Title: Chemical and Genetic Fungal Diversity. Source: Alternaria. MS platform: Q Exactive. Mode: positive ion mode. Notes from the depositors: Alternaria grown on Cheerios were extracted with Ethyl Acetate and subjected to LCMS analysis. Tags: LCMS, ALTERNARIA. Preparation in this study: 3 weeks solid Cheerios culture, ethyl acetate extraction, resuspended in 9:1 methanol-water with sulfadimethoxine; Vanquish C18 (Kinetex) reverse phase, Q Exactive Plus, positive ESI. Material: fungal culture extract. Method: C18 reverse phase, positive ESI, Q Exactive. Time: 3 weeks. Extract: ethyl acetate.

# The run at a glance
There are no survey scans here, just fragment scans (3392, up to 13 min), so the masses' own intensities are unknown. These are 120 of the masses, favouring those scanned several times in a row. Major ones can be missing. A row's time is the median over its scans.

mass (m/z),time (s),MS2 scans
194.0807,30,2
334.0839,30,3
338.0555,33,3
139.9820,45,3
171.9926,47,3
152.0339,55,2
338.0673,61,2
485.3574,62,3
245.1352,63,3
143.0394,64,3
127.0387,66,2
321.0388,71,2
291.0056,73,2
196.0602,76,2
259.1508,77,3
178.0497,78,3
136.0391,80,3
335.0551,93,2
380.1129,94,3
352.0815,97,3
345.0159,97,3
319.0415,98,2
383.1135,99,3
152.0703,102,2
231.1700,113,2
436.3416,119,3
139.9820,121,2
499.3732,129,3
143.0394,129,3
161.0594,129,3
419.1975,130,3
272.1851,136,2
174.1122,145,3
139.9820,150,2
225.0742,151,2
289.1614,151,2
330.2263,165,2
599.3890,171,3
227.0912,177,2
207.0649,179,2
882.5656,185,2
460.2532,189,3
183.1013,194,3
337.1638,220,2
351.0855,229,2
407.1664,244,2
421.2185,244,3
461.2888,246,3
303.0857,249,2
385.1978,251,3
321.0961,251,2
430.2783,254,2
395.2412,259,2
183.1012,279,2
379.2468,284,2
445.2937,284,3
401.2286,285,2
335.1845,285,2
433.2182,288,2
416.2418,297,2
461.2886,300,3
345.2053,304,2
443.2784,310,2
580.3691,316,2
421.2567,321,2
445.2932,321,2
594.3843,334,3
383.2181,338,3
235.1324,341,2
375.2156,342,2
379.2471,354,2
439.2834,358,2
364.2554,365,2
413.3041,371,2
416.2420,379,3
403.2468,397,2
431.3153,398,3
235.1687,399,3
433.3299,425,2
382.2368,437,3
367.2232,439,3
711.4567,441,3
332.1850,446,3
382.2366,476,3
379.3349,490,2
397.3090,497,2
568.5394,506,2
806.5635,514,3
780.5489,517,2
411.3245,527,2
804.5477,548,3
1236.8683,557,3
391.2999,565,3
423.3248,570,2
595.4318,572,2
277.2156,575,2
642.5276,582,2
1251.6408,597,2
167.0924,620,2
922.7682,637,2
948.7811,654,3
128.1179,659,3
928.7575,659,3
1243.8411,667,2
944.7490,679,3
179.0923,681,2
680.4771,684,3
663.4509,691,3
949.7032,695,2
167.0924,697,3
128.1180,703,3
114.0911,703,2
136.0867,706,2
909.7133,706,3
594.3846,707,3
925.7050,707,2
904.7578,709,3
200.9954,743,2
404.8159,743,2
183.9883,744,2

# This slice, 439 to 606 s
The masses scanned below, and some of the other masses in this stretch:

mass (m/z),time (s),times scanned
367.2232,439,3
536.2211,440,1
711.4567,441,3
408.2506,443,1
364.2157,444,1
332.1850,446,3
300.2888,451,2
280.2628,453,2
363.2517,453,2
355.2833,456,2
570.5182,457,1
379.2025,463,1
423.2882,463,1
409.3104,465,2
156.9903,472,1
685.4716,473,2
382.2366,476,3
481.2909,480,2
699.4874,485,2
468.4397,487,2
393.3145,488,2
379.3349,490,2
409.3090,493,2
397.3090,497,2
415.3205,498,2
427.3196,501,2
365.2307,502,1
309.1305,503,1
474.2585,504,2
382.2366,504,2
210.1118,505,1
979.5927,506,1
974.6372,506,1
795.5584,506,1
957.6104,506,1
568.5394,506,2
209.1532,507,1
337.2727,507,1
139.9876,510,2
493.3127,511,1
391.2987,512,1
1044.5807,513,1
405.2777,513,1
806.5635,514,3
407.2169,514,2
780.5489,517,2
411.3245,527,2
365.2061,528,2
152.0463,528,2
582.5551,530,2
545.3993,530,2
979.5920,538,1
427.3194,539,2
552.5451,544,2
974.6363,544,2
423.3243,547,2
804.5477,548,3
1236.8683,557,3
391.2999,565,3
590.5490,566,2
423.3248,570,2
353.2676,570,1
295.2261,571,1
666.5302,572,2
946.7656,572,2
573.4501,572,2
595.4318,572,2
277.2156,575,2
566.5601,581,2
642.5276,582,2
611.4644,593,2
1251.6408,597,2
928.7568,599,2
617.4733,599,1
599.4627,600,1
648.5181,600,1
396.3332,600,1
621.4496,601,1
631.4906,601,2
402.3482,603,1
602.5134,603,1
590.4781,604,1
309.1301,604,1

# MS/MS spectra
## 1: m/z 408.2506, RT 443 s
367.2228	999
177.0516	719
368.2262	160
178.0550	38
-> Likely formula C24H35NO3 ([M+Na]+, ion C24H35NNaO3+). Another ion of the same compound would help confirm this.
Fragment ions: 367.2228 = C22H32NaO3+ loss of C2H3N; 177.0516 = C8H10NaO3+

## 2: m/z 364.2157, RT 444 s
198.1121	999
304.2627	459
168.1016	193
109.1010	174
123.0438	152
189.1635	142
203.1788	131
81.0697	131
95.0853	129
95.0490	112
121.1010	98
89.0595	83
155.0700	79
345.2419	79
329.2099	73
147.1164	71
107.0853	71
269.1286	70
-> Fragments with one fitting formula: 155.0700 C8H11O3+, 147.1164 C11H15+, 123.0438 C7H7O2+, 109.1010 C8H13+, 107.0853 C8H11+, 95.0853 C7H11+, 95.0490 C6H7O+, 89.0595 C4H9O2+, 81.0697 C6H9+.

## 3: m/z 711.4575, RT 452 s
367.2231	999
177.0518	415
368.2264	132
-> Ion formula probably C44H64NaO6+. Class: Prenol lipids.
Fragment ions: 367.2231 = C22H32NaO3+; 177.0518 = C8H10NaO3+

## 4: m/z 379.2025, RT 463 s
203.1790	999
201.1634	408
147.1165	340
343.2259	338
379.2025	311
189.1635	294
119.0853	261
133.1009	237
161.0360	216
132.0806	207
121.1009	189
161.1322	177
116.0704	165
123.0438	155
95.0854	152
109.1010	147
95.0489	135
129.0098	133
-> Precursor loses HCl to 343.2259. Fragments with one fitting formula: 161.1322 C12H17+, 147.1165 C11H15+, 133.1009 C10H13+, 132.0806 C9H10N+, 123.0438 C7H7O2+, 119.0853 C9H11+, 116.0704 C5H10NO2+, 109.1010 C8H13+, 95.0854 C7H11+, 95.0489 C6H7O+.

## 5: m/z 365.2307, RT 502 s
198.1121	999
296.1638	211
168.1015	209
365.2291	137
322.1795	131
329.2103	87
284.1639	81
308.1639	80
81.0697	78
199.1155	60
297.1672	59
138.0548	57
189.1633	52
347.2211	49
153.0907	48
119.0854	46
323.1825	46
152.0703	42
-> Composition C21H33O5+; not identified further. A better scan would help confirm this. Much of the strong signal is not assigned to this ion.

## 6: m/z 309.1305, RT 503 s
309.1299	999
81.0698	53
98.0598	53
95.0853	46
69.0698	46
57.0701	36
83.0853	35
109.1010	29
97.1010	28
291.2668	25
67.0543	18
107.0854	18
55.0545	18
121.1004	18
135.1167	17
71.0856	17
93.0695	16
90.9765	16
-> Likely formula C14H22O6 ([M+Na]+, ion C14H22NaO6+).
Fragment ions: 309.1299 = C14H22NaO6+ precursor; 135.1167 = C10H15+; 109.1010 = C8H13+; 107.0854 = C8H11+; 97.1010 = C7H13+; 95.0853 = C7H11+; 93.0695 = C7H9+; 83.0853 = C6H11+; 81.0698 = C6H9+; 71.0856 = C5H11+; 69.0698 = C5H9+; 67.0543 = C5H7+; 57.0701 = C4H9+; 55.0545 = C4H7+

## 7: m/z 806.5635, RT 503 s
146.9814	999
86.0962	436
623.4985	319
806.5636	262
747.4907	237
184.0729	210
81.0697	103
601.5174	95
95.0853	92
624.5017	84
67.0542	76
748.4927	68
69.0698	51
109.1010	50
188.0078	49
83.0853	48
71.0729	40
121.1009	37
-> Likely formula C44H82NO8P ([M+Na]+, ion C44H82NNaO8P+).
Fragment ions: 806.5636 = C44H82NNaO8P+ precursor; 747.4907 = C41H73NaO8P+ loss of C3H9N; 188.0078 = C4H8NNaO4P+; 146.9814 = C2H5NaO4P+; 109.1010 = C8H13+; 95.0853 = C7H11+; 86.0962 = C5H12N+; 83.0853 = C6H11+; 81.0697 = C6H9+; 69.0698 = C5H9+; 67.0542 = C5H7+

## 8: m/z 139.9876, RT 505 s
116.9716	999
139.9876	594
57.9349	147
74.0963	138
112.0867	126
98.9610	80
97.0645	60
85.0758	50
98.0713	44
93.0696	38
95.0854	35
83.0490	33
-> Not annotated.

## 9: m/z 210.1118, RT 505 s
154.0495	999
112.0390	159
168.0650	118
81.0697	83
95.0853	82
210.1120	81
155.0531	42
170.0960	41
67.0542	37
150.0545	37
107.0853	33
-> Likely formula C11H15NO3 ([M+H]+, ion C11H16NO3+).
Fragment ions: 210.1120 = C11H16NO3+ precursor; 168.0650 = C8H10NO3+ loss of C3H6; 154.0495 = C7H8NO3+ loss of C4H8; 112.0390 = C5H6NO2+ loss of C6H10O; 95.0853 = C7H11+; 81.0697 = C6H9+

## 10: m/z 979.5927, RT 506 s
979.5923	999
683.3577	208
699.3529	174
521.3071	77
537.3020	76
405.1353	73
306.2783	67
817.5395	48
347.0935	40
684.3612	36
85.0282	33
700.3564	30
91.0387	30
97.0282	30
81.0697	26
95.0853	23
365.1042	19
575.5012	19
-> Precursor loses C6H10O5 to 817.5395. Fragments with one fitting formula: 97.0282 C5H5O2+, 95.0853 C7H11+, 91.0387 C3H7O3+, 85.0282 C4H5O2+, 81.0697 C6H9+.

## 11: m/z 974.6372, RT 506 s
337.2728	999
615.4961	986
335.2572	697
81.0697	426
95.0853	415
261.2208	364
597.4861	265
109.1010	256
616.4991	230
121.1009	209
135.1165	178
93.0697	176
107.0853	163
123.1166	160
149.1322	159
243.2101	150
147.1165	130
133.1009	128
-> Fragments with one fitting formula: 149.1322 C11H17+, 147.1165 C11H15+, 135.1165 C10H15+, 133.1009 C10H13+, 123.1166 C9H15+, 109.1010 C8H13+, 107.0853 C8H11+, 95.0853 C7H11+, 93.0697 C7H9+, 81.0697 C6H9+.

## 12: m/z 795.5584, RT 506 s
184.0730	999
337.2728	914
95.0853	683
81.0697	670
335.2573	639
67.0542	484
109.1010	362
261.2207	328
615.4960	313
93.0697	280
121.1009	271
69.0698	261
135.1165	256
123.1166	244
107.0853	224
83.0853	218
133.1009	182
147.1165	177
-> Precursor loses C6H12O6 to 615.4960. Fragments with one fitting formula: 147.1165 C11H15+, 135.1165 C10H15+, 133.1009 C10H13+, 123.1166 C9H15+, 109.1010 C8H13+, 107.0853 C8H11+, 95.0853 C7H11+, 93.0697 C7H9+, 83.0853 C6H11+, 81.0697 C6H9+, 69.0698 C5H9+, 67.0542 C5H7+.

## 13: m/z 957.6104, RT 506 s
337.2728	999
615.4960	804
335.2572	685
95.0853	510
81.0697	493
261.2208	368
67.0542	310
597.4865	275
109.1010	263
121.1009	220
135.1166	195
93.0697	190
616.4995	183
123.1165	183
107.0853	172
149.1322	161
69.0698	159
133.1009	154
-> Fragments with one fitting formula: 149.1322 C11H17+, 135.1166 C10H15+, 133.1009 C10H13+, 123.1165 C9H15+, 109.1010 C8H13+, 107.0853 C8H11+, 95.0853 C7H11+, 93.0697 C7H9+, 81.0697 C6H9+, 69.0698 C5H9+, 67.0542 C5H7+.

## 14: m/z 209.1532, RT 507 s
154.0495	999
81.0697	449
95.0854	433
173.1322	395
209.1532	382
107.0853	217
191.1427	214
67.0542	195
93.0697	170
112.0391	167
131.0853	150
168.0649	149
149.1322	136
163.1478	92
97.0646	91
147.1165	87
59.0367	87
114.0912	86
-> Composition C13H21O2+; not identified further.
Fragment ions: 209.1532 = C13H21O2+ precursor; 191.1427 = C13H19O+ loss of H2O; 173.1322 = C13H17+ loss of 2 H2O; 163.1478 = C12H19+ loss of CH2O2; 149.1322 = C11H17+ loss of C2H4O2; 147.1165 = C11H15+ loss of C2H6O2; 131.0853 = C10H11+; 107.0853 = C8H11+; 97.0646 = C6H9O+; 95.0854 = C7H11+; 93.0697 = C7H9+; 81.0697 = C6H9+; 67.0542 = C5H7+

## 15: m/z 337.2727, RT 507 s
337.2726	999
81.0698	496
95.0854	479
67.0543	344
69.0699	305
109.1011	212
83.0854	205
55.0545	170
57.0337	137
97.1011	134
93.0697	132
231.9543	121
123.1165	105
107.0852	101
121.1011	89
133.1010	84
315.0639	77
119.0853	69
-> A weak lead: MG 18:2, C21H38O4, [M+H-H2O]+.
Fragment ions: 337.2726 = C21H37O3+ precursor; 133.1010 = C10H13+; 123.1165 = C9H15+; 119.0853 = C9H11+; 109.1011 = C8H13+; 107.0852 = C8H11+; 97.1011 = C7H13+; 95.0854 = C7H11+; 93.0697 = C7H9+; 83.0854 = C6H11+; 81.0698 = C6H9+; 69.0699 = C5H9+; 67.0543 = C5H7+; 57.0337 = C3H5O+; 55.0545 = C4H7+

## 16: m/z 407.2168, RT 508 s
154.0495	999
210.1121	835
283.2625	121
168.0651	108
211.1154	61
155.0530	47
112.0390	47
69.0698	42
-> Fragments with one fitting formula: 168.0651 C8H10NO3+, 154.0495 C7H8NO3+. Candidate ion formulas, none certain: C21H31N2O6+ 0.48.

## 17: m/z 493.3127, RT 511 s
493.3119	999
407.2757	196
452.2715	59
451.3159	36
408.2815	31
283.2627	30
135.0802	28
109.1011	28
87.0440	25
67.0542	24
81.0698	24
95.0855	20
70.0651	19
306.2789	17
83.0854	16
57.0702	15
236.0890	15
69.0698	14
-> Fragments with one fitting formula: 135.0802 C9H11O+, 109.1011 C8H13+, 95.0855 C7H11+, 87.0440 C4H7O2+, 83.0854 C6H11+, 81.0698 C6H9+, 70.0651 C4H8N+, 69.0698 C5H9+, 67.0542 C5H7+, 57.0702 C4H9+.

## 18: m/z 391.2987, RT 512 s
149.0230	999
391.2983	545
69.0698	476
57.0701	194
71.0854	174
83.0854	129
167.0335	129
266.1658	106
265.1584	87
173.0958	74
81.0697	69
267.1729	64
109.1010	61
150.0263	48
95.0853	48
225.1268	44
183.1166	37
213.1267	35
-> Ion formula probably C28H39O+. Possibly formed in the source.

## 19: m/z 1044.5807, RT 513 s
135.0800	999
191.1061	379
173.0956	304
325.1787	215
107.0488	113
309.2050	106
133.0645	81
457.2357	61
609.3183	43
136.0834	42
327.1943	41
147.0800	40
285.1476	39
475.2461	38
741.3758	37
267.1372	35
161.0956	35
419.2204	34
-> Likely formula C63H78O12 ([M+NH4]+, ion C63H82NO12+).
Fragment ions: 609.3183 = C39H45O6+; 457.2357 = C30H33O4+; 327.1943 = C21H27O3+; 325.1787 = C21H25O3+; 309.2050 = C18H29O4+; 191.1061 = C12H15O2+; 173.0956 = C12H13O+; 147.0800 = C10H11O+; 135.0800 = C9H11O+; 133.0645 = C9H9O+; 107.0488 = C7H7O+

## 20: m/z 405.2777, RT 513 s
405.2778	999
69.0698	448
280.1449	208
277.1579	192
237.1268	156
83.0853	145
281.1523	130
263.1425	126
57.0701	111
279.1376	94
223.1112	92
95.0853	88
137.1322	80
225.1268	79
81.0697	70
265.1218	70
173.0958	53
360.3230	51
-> Ion formula probably C28H37O2+.
Fragment ions: 405.2778 = C28H37O2+ precursor; 281.1523 = C19H21O2+; 280.1449 = C19H20O2+•; 279.1376 = C19H19O2+; 277.1579 = C20H21O+; 265.1218 = C18H17O2+; 263.1425 = C19H19O+; 237.1268 = C17H17O+; 225.1268 = C16H17O+; 223.1112 = C16H15O+; 173.0958 = C12H13O+; 137.1322 = C10H17+; 95.0853 = C7H11+; 83.0853 = C6H11+; 81.0697 = C6H9+; 69.0698 = C5H9+; 57.0701 = C4H9+

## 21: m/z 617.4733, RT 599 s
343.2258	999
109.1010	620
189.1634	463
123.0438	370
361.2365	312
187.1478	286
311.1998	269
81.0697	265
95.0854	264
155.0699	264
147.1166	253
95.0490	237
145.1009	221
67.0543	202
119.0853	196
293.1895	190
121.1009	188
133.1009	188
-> Ion formula probably C36H66NaO6+. Another ion of the same compound would help confirm this.
Fragment ions: 311.1998 = C21H27O2+; 293.1895 = C21H25O+; 189.1634 = C14H21+; 187.1478 = C14H19+; 155.0699 = C8H11O3+; 147.1166 = C11H15+; 145.1009 = C11H13+; 133.1009 = C10H13+; 123.0438 = C7H7O2+; 119.0853 = C9H11+; 109.1010 = C8H13+; 95.0854 = C7H11+; 95.0490 = C6H7O+; 81.0697 = C6H9+; 67.0543 = C5H7+

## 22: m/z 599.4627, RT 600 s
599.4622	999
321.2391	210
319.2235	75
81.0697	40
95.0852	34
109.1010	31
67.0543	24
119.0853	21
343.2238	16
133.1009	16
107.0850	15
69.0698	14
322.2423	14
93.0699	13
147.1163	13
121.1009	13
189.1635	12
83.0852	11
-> Ion formula probably C36H64NaO5+.
Fragment ions: 599.4622 = C36H64NaO5+ precursor; 343.2238 = C20H32NaO3+; 321.2391 = C18H34NaO3+; 319.2235 = C18H32NaO3+; 189.1635 = C14H21+; 147.1163 = C11H15+; 133.1009 = C10H13+; 119.0853 = C9H11+; 109.1010 = C8H13+; 107.0850 = C8H11+; 95.0852 = C7H11+; 93.0699 = C7H9+; 83.0852 = C6H11+; 81.0697 = C6H9+; 69.0698 = C5H9+; 67.0543 = C5H7+

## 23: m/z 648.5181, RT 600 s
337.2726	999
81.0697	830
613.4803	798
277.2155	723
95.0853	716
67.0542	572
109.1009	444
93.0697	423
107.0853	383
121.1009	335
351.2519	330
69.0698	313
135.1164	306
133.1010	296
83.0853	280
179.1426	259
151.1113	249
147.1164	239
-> Ion formula probably C39H70NO6+.
Fragment ions: 613.4803 = C39H65O5+ loss of H2O + NH3; 351.2519 = C21H35O4+; 337.2726 = C21H37O3+; 277.2155 = C18H29O2+; 179.1426 = C12H19O+; 151.1113 = C10H15O+; 147.1164 = C11H15+; 135.1164 = C10H15+; 133.1010 = C10H13+; 109.1009 = C8H13+; 107.0853 = C8H11+; 95.0853 = C7H11+; 93.0697 = C7H9+; 83.0853 = C6H11+; 81.0697 = C6H9+; 69.0698 = C5H9+; 67.0542 = C5H7+

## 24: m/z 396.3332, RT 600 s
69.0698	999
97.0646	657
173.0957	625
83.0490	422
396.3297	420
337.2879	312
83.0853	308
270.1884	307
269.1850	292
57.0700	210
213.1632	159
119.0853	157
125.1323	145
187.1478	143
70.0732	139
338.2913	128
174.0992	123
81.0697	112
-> Fragments with one fitting formula: 125.1323 C9H17+, 119.0853 C9H11+, 97.0646 C6H9O+, 83.0853 C6H11+, 83.0490 C5H7O+, 81.0697 C6H9+, 69.0698 C5H9+, 57.0700 C4H9+.

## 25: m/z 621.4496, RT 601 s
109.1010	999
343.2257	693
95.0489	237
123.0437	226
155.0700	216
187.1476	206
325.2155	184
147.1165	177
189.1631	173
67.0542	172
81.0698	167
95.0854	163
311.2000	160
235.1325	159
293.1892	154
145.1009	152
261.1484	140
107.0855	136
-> Candidate ion formulas, none certain: C40H61O5+ 0.76. If C40H61O5+: fragment formulas: 343.2257 C22H31O3+, 325.2155 C22H29O2+, 311.2000 C21H27O2+, 293.1892 C21H25O+, 261.1484 C16H21O3+, 235.1325 C14H19O3+, 189.1631 C14H21+, 187.1476 C14H19+, 155.0700 C8H11O3+, 147.1165 C11H15+, 145.1009 C11H13+, 123.0437 C7H7O2+, 109.1010 C8H13+, 107.0855 C8H11+, 95.0854 C7H11+, 95.0489 C6H7O+, 81.0698 C6H9+, 67.0542 C5H7+.

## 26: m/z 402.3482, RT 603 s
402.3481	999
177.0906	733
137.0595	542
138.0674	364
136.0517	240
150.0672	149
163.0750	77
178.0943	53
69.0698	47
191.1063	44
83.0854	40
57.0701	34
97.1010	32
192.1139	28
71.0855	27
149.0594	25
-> Fragments with one fitting formula: 137.0595 C8H9O2+, 83.0854 C6H11+, 69.0698 C5H9+. Candidate ion formulas, none certain: C23H49NO2P+ 0.10.

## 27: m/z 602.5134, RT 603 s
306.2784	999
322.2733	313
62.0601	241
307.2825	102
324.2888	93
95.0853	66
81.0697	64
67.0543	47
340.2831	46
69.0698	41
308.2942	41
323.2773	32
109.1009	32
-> Ion formula probably C38H68NO4+.
Fragment ions: 340.2831 = C20H38NO3+; 324.2888 = C20H38NO2+; 322.2733 = C20H36NO2+; 308.2942 = C20H38NO+; 306.2784 = C20H36NO+; 95.0853 = C7H11+; 81.0697 = C6H9+; 69.0698 = C5H9+; 67.0543 = C5H7+; 62.0601 = C2H8NO+

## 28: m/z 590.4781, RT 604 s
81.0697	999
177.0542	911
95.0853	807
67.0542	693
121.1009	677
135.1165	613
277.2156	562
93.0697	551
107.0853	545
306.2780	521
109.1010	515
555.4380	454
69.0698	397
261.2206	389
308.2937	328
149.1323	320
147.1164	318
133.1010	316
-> Ion formula probably C36H64NO5+.
Fragment ions: 555.4380 = C36H59O4+ loss of H2O + NH3; 308.2937 = C20H38NO+; 306.2780 = C20H36NO+; 277.2156 = C18H29O2+; 261.2206 = C18H29O+; 177.0542 = C10H9O3+; 149.1323 = C11H17+; 147.1164 = C11H15+; 135.1165 = C10H15+; 133.1010 = C10H13+; 109.1010 = C8H13+; 107.0853 = C8H11+; 95.0853 = C7H11+; 93.0697 = C7H9+; 81.0697 = C6H9+; 69.0698 = C5H9+; 67.0542 = C5H7+

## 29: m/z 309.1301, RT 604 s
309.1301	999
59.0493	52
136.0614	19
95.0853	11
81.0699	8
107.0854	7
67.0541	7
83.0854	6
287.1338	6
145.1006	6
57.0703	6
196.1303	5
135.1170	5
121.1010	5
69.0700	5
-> Likely formula C14H22O6 ([M+Na]+, ion C14H22NaO6+). A better scan would help confirm this.
Fragment ions: 309.1301 = C14H22NaO6+ precursor; 145.1006 = C11H13+; 135.1170 = C10H15+; 107.0854 = C8H11+; 95.0853 = C7H11+; 83.0854 = C6H11+; 81.0699 = C6H9+; 69.0700 = C5H9+; 67.0541 = C5H7+; 59.0493 = C3H7O+; 57.0703 = C4H9+

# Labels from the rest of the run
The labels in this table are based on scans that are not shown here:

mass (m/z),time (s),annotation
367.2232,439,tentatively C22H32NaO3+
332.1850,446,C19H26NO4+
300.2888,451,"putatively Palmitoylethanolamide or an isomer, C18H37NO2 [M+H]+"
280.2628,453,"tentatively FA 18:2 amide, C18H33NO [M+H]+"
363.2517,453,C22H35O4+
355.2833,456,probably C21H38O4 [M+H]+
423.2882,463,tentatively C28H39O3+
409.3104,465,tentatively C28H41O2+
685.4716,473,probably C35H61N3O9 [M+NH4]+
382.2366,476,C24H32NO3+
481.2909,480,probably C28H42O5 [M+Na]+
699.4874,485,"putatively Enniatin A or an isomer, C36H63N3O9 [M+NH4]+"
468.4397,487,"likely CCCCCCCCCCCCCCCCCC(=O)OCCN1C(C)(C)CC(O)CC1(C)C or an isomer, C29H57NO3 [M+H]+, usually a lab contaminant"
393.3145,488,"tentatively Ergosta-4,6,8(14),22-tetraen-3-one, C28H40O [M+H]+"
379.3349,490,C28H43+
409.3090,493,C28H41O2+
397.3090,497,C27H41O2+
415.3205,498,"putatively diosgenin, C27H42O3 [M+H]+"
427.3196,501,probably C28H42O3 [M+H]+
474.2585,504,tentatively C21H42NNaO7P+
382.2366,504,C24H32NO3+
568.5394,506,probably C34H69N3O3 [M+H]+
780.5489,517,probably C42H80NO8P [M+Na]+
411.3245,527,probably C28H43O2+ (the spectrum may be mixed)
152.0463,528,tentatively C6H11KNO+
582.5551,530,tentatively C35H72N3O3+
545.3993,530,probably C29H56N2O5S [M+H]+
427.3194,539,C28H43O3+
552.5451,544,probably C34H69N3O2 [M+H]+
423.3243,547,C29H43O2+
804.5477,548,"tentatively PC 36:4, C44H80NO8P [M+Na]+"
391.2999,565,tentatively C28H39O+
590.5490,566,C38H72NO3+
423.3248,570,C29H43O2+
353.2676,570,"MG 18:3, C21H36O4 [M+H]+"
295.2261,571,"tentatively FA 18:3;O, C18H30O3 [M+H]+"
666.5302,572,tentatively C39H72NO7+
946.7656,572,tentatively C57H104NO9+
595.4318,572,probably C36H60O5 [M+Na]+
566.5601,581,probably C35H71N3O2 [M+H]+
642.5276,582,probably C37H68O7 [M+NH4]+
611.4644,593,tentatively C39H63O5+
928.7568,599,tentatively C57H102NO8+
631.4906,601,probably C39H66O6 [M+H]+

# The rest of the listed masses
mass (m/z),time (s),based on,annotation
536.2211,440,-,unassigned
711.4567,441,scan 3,tentatively C44H64NaO6+
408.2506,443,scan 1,probably C24H35NO3 [M+Na]+
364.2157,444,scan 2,unassigned
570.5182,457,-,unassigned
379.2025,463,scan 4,unassigned
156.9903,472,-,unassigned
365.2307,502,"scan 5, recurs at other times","probably C21H33O5+ (the spectrum may be mixed) (perhaps background, or a peak's tail)"
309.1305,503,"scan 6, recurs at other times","probably C14H22O6 [M+Na]+ (perhaps background, or a peak's tail)"
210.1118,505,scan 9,probably C11H15NO3 [M+H]+
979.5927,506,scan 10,unassigned
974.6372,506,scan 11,unassigned
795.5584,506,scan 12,unassigned
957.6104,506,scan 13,unassigned
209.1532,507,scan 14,C13H21O2+
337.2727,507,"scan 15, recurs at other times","tentatively MG 18:2, C21H38O4 [M+H-H2O]+ (perhaps background, or a peak's tail)"
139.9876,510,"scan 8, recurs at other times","unassigned (perhaps background, or a peak's tail)"
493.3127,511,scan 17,unassigned
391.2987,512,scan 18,tentatively C28H39O+
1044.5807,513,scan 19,probably C63H78O12 [M+NH4]+
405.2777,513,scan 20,tentatively C28H37O2+
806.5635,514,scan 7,probably C44H82NO8P [M+Na]+
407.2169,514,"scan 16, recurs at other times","unassigned (perhaps background, or a peak's tail)"
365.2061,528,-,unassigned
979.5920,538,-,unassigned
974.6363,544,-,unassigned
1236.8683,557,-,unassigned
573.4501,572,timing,probably [M+H]+ of the molecule that gives 595.4318 (C36H60O5)
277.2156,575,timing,probably [M+H-H2O]+ of the molecule that gives 295.2261 (tentatively FA 18:3;O)
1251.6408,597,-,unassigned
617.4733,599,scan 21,tentatively C36H66NaO6+
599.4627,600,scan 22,tentatively C36H64NaO5+
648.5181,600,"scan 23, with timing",probably [M+NH4]+ of the molecule that gives 631.4906 (C39H66O6)
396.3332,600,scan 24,unassigned
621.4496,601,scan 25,unassigned
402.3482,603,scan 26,unassigned
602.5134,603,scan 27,tentatively C38H68NO4+
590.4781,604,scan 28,tentatively C36H64NO5+
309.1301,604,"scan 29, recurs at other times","probably C14H22O6 [M+Na]+ (perhaps background, or a peak's tail)"

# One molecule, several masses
- At 571 s, 2 masses probably come from one molecule, tentatively FA 18:3;O (C18H30O3): 295.2261 [M+H]+ and 277.2156 [M+H-H2O]+.
- At 572 s, 2 masses probably come from one molecule, C36H60O5: 595.4318 [M+Na]+ and 573.4501 [M+H]+.
- At 601 s, 2 masses probably come from one molecule, C39H66O6: 631.4906 [M+H]+ and 648.5181 [M+NH4]+.